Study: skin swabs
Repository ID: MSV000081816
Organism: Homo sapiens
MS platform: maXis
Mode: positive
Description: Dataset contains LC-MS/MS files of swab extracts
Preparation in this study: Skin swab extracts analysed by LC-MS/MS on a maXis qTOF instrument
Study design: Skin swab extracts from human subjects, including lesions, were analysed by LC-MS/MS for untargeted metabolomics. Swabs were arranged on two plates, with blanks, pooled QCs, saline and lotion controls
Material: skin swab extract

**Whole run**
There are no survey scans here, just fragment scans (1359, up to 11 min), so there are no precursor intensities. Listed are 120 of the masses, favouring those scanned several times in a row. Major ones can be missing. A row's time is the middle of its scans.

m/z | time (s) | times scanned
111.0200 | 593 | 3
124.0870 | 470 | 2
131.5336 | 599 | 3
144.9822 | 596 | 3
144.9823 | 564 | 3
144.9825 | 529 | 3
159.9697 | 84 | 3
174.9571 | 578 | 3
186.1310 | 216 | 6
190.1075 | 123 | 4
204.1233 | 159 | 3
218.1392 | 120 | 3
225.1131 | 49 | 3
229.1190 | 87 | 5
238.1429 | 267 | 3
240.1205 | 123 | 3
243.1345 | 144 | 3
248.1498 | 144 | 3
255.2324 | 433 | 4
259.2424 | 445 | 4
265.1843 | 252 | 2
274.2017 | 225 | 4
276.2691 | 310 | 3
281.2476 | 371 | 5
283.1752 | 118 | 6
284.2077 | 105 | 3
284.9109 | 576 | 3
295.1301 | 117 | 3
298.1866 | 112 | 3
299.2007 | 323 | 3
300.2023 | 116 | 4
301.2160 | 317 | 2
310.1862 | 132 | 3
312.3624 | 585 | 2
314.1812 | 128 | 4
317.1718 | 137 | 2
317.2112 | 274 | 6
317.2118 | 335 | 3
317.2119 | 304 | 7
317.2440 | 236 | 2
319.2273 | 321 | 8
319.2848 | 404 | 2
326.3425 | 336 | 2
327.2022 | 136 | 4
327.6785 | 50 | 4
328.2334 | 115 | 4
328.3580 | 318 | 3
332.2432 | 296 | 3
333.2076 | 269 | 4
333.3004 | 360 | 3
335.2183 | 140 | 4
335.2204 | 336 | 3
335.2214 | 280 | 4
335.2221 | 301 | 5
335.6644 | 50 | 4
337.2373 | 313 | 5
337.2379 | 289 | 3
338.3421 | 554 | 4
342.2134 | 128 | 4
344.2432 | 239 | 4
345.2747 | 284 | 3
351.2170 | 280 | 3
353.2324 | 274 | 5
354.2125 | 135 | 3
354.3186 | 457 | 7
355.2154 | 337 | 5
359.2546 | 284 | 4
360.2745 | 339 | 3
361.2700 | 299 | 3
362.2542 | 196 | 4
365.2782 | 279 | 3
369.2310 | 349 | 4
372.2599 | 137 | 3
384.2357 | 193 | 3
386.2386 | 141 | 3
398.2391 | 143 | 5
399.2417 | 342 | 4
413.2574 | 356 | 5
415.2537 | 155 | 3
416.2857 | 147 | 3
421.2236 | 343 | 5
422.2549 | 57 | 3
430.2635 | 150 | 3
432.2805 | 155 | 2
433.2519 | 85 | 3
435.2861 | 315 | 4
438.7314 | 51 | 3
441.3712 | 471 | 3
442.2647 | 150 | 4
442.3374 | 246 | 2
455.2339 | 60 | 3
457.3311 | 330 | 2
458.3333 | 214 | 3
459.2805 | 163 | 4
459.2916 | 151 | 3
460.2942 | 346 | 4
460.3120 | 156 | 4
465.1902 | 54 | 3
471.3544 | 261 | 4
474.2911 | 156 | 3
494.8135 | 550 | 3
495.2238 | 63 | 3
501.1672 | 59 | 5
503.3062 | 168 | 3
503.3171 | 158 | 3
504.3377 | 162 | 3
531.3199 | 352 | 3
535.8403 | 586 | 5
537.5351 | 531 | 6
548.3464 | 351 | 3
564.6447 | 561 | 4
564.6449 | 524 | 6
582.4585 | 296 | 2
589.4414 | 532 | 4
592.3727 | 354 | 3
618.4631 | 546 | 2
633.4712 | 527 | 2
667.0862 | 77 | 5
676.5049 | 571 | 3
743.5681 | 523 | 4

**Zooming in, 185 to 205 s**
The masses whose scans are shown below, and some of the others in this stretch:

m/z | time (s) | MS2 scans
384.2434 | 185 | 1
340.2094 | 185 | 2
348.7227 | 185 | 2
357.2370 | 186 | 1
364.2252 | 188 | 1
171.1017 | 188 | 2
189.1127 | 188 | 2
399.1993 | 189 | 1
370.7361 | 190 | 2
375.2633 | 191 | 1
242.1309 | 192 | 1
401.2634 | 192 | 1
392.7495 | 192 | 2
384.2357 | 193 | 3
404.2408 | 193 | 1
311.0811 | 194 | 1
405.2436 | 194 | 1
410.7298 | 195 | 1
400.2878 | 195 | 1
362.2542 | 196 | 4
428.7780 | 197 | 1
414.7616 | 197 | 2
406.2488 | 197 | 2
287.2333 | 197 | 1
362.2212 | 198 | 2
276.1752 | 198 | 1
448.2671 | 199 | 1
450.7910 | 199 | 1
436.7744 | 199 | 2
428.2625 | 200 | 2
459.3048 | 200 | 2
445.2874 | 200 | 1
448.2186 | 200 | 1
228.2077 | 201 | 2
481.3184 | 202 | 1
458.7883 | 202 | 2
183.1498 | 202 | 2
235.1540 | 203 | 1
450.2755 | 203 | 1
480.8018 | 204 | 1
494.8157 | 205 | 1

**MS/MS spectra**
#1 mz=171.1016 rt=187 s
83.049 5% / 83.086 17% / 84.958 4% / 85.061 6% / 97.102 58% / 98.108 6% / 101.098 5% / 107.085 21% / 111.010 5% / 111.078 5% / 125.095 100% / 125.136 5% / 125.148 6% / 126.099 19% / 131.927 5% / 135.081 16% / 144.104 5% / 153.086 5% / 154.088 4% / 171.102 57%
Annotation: The ion is C9H15O3+. (p = 0.98).
Ranked candidates for C9H14O3 [M+H]+: 3-butyl-3-methyloxolane-2,5-dione, CCCCC1(C)CC(=O)OC1=O 5% | 3,3,4,4-tetramethyloxane-2,6-dione, CC1(C)CC(=O)OC(=O)C1(C)C 5% | 3-methyl-3-propyloxane-2,6-dione, CCCC1(C)CCC(=O)OC1=O 3% | something else 87%
Assigned peaks: 171.102 = C9H15O3+ precursor | 135.081 = C9H11O+ | 125.095 = C8H13O+ | 107.085 = C8H11+ | 97.102 = C7H13+ | 83.086 = C6H11+ | 83.049 = C5H7O+

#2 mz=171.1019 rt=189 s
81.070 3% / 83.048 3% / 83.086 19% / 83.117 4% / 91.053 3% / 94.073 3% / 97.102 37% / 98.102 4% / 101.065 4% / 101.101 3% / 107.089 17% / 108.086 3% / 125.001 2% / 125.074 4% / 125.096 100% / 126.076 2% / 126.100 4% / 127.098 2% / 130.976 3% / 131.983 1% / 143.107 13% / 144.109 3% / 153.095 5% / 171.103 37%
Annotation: The ion is C9H15O3+. (p = 0.98).
Ranked candidates for C9H14O3 [M+H]+: 3-butyl-3-methyloxolane-2,5-dione, CCCCC1(C)CC(=O)OC1=O 5% | 3,3,4,4-tetramethyloxane-2,6-dione, CC1(C)CC(=O)OC(=O)C1(C)C 5% | 3-methyl-3-propyloxane-2,6-dione, CCCC1(C)CCC(=O)OC1=O 3% | something else 87%
Assigned peaks: 171.103 = C9H15O3+ precursor | 143.107 = C8H15O2+ | 125.096 = C8H13O+ | 97.102 = C7H13+ | 83.086 = C6H11+

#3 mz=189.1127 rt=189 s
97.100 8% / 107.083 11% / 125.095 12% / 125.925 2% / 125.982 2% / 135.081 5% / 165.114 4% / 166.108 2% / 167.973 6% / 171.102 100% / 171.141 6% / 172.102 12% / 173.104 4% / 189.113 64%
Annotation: [M+H]+ of C9H16O4; best candidate, uncertain: Azelaic acid, O=C(O)CCCCCCCC(=O)O. (p = 0.66). Likely class: Fatty Acyls. This scan alone may not settle the call.
Ranked candidates for C9H16O4 [M+H]+: Azelaic acid, O=C(O)CCCCCCCC(=O)O 66% | something else 34%
Assigned peaks: 189.113 = C9H17O4+ precursor | 171.102 = C9H15O3+ | 135.081 = C9H11O+ | 125.095 = C8H13O+ | 97.100 = C7H13+

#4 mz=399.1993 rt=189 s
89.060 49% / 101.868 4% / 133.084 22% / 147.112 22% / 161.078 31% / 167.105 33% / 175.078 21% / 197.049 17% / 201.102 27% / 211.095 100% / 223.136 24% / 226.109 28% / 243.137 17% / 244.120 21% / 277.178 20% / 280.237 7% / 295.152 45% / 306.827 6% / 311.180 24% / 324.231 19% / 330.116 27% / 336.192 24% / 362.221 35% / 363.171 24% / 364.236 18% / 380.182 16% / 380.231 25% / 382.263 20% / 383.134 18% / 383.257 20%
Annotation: Comes out with scan 3, and together they fit one molecule, C9H16O4, as [M+H]+ there and [2M+Na]+ here. That would make the ion C18H32NaO8+.

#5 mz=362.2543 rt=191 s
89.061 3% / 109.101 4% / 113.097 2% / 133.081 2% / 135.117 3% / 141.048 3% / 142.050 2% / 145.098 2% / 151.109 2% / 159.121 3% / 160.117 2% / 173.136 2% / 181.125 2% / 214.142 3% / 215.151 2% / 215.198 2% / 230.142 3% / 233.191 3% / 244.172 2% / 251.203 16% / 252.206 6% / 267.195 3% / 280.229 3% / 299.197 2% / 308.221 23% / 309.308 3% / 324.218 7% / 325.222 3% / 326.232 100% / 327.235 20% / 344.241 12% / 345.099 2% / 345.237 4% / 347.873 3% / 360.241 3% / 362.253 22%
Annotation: Ion C18H36NO6+, likely [M+H]+ of C18H35NO6; structure open. (p = 0.94). Likely class: Carboxylic acids and derivatives.
Ranked candidates for C18H35NO6 [M+H]+: O=C(O)CNC(=O)CCCCCCCC(O)C(O)CCCCCCO (in silico) 17% | something else 83%
Assigned peaks: 362.253 = C18H36NO6+ precursor | 344.241 = C18H34NO5+ | 326.232 = C18H32NO4+ | 308.221 = C18H30NO3+ | 251.203 = C16H27O2+

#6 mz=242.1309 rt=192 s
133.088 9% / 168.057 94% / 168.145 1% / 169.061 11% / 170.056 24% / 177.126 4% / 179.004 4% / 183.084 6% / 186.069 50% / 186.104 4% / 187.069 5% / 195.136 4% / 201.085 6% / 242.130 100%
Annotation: C13H20ClNO, seen as [M+H]+; assigned to threo-Dihydrobupropion, CC(NC(C)(C)C)C(O)c1cccc(Cl)c1. (p = 0.94). Likely class: Benzene and substituted derivatives.
Ranked candidates for C13H20ClNO [M+H]+: threo-Dihydrobupropion, CC(NC(C)(C)C)C(O)c1cccc(Cl)c1 94% | something else 6%
Assigned peaks: 242.130 = C13H21ClNO+ precursor | 186.104 = C10H17ClN+ | 186.069 = C9H13ClNO+ | 177.126 = C12H17O+ | 168.057 = C9H11ClN+

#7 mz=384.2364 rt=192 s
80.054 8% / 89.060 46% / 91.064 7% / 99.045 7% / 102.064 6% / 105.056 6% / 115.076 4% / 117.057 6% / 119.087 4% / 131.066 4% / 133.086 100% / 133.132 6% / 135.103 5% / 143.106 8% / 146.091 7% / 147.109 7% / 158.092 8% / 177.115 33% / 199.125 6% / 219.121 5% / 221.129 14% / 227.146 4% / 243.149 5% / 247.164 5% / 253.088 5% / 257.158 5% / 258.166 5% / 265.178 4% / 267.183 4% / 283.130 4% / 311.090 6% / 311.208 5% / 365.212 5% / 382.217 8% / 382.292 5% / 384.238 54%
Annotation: Elutes with scan 5, and together they fit one molecule, C18H35NO6, as [M+H]+ there and [M+Na]+ here. The ion is then C18H35NNaO6+.
Assigned peaks: 384.238 = C18H35NNaO6+ precursor | 258.166 = C11H25NNaO4+ | 247.164 = C14H24NaO2+ | 219.121 = C10H19O5+ | 143.106 = C8H15O2+ | 135.103 = C6H15O3+ | 133.086 = C6H13O3+ | 119.087 = C9H11+ | 115.076 = C6H11O2+ | 105.056 = C4H9O3+ | 99.045 = C5H7O2+ | 89.060 = C4H9O2+

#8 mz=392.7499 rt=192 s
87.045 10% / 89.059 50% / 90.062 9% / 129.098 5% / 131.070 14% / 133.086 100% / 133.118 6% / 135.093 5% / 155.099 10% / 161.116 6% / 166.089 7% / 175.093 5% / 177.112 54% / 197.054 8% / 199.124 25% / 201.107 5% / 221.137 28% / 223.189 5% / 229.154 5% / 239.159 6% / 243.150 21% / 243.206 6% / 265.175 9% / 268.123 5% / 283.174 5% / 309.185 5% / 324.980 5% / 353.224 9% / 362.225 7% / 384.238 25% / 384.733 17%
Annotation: By mass alone: 89.059 C4H9O2+, 87.045 C4H7O2+.

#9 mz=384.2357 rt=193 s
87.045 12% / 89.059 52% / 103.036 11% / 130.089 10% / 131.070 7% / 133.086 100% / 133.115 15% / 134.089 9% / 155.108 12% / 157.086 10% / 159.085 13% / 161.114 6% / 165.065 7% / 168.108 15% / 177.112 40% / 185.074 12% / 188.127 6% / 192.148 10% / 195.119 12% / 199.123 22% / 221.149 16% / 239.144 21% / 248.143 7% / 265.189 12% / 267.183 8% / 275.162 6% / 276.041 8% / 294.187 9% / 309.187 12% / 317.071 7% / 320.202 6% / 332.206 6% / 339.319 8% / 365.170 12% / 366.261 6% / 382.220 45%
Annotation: Appears at about the same time as scan 5, and together they fit one molecule, C18H35NO6, as [M+H]+ there and [M+Na]+ here. So this ion is probably C18H35NNaO6+.
Assigned peaks: 221.149 = C12H22NaO2+ | 188.127 = C9H18NO3+ | 177.112 = C8H17O4+ | 157.086 = C8H13O3+ | 155.108 = C9H15O2+ | 133.086 = C6H13O3+ | 131.070 = C6H11O3+ | 89.059 = C4H9O2+ | 87.045 = C4H7O2+

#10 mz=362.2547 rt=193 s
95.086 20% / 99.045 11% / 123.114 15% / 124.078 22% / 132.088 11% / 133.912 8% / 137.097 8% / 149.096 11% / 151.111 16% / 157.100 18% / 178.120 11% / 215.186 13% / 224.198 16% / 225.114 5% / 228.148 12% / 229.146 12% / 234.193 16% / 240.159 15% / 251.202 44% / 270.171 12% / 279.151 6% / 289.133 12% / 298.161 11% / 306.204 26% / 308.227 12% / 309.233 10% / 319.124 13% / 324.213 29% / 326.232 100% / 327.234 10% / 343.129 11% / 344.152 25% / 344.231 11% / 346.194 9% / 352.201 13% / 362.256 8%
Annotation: Ion C18H36NO6+, likely [M+H]+ of C18H35NO6; structure open. (p = 0.91). Likely class: Carboxylic acids and derivatives. This scan alone may not settle the call.
Ranked candidates for C18H35NO6 [M+H]+: O=C(O)CNC(=O)CCCCCCCC(O)C(O)CCCCCCO (in silico) 17% | something else 83%
Assigned peaks: 362.256 = C18H36NO6+ precursor | 326.232 = C18H32NO4+ | 251.202 = C16H27O2+ | 224.198 = C14H26NO+ | 157.100 = C12H13+ | 151.111 = C10H15O+ | 149.096 = C10H13O+ | 137.097 = C9H13O+ | 99.045 = C5H7O2+ | 95.086 = C7H11+

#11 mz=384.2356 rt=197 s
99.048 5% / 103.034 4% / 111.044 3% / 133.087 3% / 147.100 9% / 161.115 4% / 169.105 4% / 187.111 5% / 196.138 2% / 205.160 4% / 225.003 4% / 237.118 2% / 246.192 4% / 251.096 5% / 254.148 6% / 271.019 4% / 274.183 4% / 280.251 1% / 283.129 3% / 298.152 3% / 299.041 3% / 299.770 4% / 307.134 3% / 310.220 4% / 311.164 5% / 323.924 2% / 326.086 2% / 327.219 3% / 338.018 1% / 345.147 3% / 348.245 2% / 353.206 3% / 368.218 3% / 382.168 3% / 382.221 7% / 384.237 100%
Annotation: Comes out with scan 5, and together they fit one molecule, C18H35NO6, as [M+H]+ there and [M+Na]+ here. So this ion is probably C18H35NNaO6+.

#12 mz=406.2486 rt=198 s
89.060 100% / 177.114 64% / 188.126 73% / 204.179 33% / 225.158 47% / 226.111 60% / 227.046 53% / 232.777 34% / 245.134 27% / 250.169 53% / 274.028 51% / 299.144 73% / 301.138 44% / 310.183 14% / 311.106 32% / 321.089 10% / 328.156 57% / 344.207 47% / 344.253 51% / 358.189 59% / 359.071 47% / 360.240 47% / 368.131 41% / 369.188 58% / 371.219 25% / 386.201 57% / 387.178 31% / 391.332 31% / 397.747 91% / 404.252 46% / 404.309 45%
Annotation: Neutral losses: CH2O2 to 360.240. By mass alone: 89.060 C4H9O2+.

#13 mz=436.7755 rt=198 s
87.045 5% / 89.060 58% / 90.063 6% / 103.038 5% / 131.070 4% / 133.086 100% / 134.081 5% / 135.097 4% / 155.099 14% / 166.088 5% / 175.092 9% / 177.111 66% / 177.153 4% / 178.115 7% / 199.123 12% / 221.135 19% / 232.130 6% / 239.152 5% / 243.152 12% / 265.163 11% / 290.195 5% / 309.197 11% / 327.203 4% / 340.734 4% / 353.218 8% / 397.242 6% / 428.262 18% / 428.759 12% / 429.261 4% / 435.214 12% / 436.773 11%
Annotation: By mass alone: 103.038 C4H7O3+, 89.060 C4H9O2+, 87.045 C4H7O2+.

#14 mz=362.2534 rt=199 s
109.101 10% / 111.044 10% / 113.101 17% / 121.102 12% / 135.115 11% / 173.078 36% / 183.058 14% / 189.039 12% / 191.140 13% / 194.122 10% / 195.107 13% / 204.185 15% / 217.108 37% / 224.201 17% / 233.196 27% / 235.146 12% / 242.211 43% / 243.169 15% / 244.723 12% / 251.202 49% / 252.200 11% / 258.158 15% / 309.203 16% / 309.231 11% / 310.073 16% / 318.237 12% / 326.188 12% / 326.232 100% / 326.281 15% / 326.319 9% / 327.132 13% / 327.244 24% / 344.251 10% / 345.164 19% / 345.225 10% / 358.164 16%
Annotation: Ion C18H36NO6+, likely [M+H]+ of C18H35NO6; structure open. (p = 0.91). Likely class: Carboxylic acids and derivatives. This scan alone may not settle the call.
Ranked candidates for C18H35NO6 [M+H]+: O=C(O)CNC(=O)CCCCCCCC(O)C(O)CCCCCCO (in silico) 17% | something else 83%
Assigned peaks: 345.225 = C18H33O6+ | 326.232 = C18H32NO4+ | 309.203 = C18H29O4+ | 251.202 = C16H27O2+ | 242.211 = C14H28NO2+ | 224.201 = C14H26NO+ | 217.108 = C10H17O5+ | 189.039 = C7H9O6+ | 135.115 = C10H15+ | 121.102 = C9H13+ | 111.044 = C6H7O2+ | 109.101 = C8H13+

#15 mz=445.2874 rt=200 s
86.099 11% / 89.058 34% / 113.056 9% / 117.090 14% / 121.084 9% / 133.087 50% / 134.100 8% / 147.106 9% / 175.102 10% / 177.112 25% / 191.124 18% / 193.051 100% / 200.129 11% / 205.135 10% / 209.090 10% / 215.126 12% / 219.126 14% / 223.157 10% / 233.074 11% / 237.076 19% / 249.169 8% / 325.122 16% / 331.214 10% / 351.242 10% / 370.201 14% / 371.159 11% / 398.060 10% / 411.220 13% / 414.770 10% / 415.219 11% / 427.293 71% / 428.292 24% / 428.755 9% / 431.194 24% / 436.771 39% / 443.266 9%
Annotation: By mass alone: 121.084 C5H13O3+, 89.058 C4H9O2+.

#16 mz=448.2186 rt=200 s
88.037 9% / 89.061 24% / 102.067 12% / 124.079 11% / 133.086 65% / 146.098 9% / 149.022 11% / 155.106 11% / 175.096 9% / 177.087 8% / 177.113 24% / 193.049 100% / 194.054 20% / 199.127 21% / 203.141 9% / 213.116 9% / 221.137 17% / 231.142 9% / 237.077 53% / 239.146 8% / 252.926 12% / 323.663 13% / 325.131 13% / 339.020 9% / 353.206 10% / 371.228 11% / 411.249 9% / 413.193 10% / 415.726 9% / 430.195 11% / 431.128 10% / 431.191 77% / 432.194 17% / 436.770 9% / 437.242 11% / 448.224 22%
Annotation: Ion formula probably C20H34NO10+. (p = 0.64).
Assigned peaks: 431.191 = C20H31O10+ | 239.146 = C10H23O6+ | 237.077 = C12H13O5+ | 221.137 = C10H21O5+ | 203.141 = C14H19O+ | 193.049 = C10H9O4+ | 177.113 = C8H17O4+ | 175.096 = C8H15O4+ | 155.106 = C9H15O2+ | 149.022 = C8H5O3+ | 133.086 = C6H13O3+ | 89.061 = C4H9O2+

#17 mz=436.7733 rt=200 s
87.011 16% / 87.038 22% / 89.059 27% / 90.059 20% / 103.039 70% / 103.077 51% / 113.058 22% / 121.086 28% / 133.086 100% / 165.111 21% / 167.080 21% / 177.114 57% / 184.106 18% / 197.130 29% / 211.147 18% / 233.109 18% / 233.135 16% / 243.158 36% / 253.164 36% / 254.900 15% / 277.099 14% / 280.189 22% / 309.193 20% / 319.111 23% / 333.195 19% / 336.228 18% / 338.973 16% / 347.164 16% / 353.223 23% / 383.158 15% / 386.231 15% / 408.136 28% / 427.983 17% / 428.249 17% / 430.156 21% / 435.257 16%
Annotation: By mass alone: 103.077 C5H11O2+, 103.039 C4H7O3+, 89.059 C4H9O2+.

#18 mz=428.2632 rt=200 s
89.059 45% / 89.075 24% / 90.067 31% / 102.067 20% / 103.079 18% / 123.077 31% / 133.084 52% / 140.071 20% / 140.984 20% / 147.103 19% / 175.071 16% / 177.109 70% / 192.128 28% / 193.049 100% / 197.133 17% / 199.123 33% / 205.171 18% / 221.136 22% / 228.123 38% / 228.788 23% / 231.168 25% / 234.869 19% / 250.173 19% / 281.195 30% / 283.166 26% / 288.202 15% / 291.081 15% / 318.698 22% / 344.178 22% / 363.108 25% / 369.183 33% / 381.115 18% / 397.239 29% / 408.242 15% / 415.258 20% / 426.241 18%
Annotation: Ion formula probably C22H38NO7+. This spectrum alone may not be enough to confirm it. Much of the strong signal is not assigned to this ion.

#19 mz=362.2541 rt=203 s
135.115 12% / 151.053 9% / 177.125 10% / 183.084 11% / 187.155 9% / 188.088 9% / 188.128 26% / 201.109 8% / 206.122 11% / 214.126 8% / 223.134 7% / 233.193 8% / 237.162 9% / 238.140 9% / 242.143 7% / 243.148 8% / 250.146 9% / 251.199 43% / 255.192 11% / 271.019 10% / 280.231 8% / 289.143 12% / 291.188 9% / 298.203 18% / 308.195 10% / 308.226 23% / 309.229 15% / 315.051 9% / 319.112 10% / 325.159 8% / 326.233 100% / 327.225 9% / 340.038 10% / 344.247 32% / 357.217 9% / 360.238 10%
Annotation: Ion formula probably C18H36NO6+. (p = 0.57).
Ranked candidates for C18H35NO6 [M+H]+: Broussonetine E, O=C(CCCO)CCCCCCCCC(O)C1NC(CO)C(O)C1O 13% | Broussonetine F, O=C(CCCCO)CCCCCCCC(O)C1NC(CO)C(O)C1O 8% | something else 79%
Assigned peaks: 326.233 = C18H32NO4+ | 309.229 = C15H33O6+ | 298.203 = C16H28NO4+ | 251.199 = C16H27O2+ | 188.128 = C9H18NO3+ | 151.053 = C12H7+ | 135.115 = C10H15+

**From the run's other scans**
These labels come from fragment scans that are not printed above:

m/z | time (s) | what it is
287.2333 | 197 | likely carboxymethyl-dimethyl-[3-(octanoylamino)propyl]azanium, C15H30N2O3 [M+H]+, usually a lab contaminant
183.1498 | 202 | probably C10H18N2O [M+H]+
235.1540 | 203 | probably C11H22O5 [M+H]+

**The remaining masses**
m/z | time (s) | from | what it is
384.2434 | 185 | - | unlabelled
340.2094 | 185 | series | likely a PEG-type polymer or detergent, in a series with steps of C2H4O
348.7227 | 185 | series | likely a PEG-type polymer or detergent, in a series with steps of C2H4O
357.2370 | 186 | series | likely a PEG-type polymer or detergent, in a series with steps of C2H4O
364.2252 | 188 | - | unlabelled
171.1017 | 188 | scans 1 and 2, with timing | probably [M+H-H2O]+ of the molecule that gives 189.1127 (tentatively Azelaic acid)
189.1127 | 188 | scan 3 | tentatively Azelaic acid, C9H16O4 [M+H]+
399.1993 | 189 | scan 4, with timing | probably [2M+Na]+ of the molecule that gives 189.1127 (tentatively Azelaic acid)
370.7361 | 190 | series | likely a PEG-type polymer or detergent, in a series with steps of C2H4O
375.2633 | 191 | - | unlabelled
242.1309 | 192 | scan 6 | threo-Dihydrobupropion, C13H20ClNO [M+H]+
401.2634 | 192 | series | likely a PEG-type polymer or detergent, in a series with steps of C2H4O
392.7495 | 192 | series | likely a PEG-type polymer or detergent, in a series with steps of C2H4O
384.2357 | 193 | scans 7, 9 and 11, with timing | probably [M+Na]+ of the molecule that gives 362.2542 (C18H35NO6)
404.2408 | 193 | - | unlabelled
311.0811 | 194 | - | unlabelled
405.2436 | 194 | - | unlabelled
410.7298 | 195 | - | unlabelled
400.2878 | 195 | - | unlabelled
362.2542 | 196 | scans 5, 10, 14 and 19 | probably C18H35NO6 [M+H]+
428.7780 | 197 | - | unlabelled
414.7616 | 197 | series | likely a PEG-type polymer or detergent, in a series with steps of C2H4O
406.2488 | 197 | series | likely a PEG-type polymer or detergent, in a series with steps of C2H4O
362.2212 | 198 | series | likely a PEG-type polymer or detergent, in a series with steps of C2H4O
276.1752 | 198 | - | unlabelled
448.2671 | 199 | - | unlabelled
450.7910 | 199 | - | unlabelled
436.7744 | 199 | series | likely a PEG-type polymer or detergent, in a series with steps of C2H4O
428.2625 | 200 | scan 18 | tentatively C22H38NO7+ (the spectrum may be mixed), in a PEG-type series, so probably a contaminant
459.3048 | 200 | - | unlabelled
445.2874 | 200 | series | likely a PEG-type polymer or detergent, in a series with steps of C2H4O
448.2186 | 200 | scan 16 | tentatively C20H34NO10+
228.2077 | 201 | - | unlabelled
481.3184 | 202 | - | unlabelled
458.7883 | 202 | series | likely a PEG-type polymer or detergent, in a series with steps of C2H4O
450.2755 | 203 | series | likely a PEG-type polymer or detergent, in a series with steps of C2H4O
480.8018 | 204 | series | likely a PEG-type polymer or detergent, in a series with steps of C2H4O
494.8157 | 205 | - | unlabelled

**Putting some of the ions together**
- At 188 s, 3 masses probably come from one molecule, tentatively Azelaic acid (C9H16O4): 189.1127 [M+H]+, 171.1017 [M+H-H2O]+ and 399.1993 [2M+Na]+.
- At 196 s, 2 masses probably come from one molecule, C18H35NO6: 362.2542 [M+H]+ and 384.2357 [M+Na]+.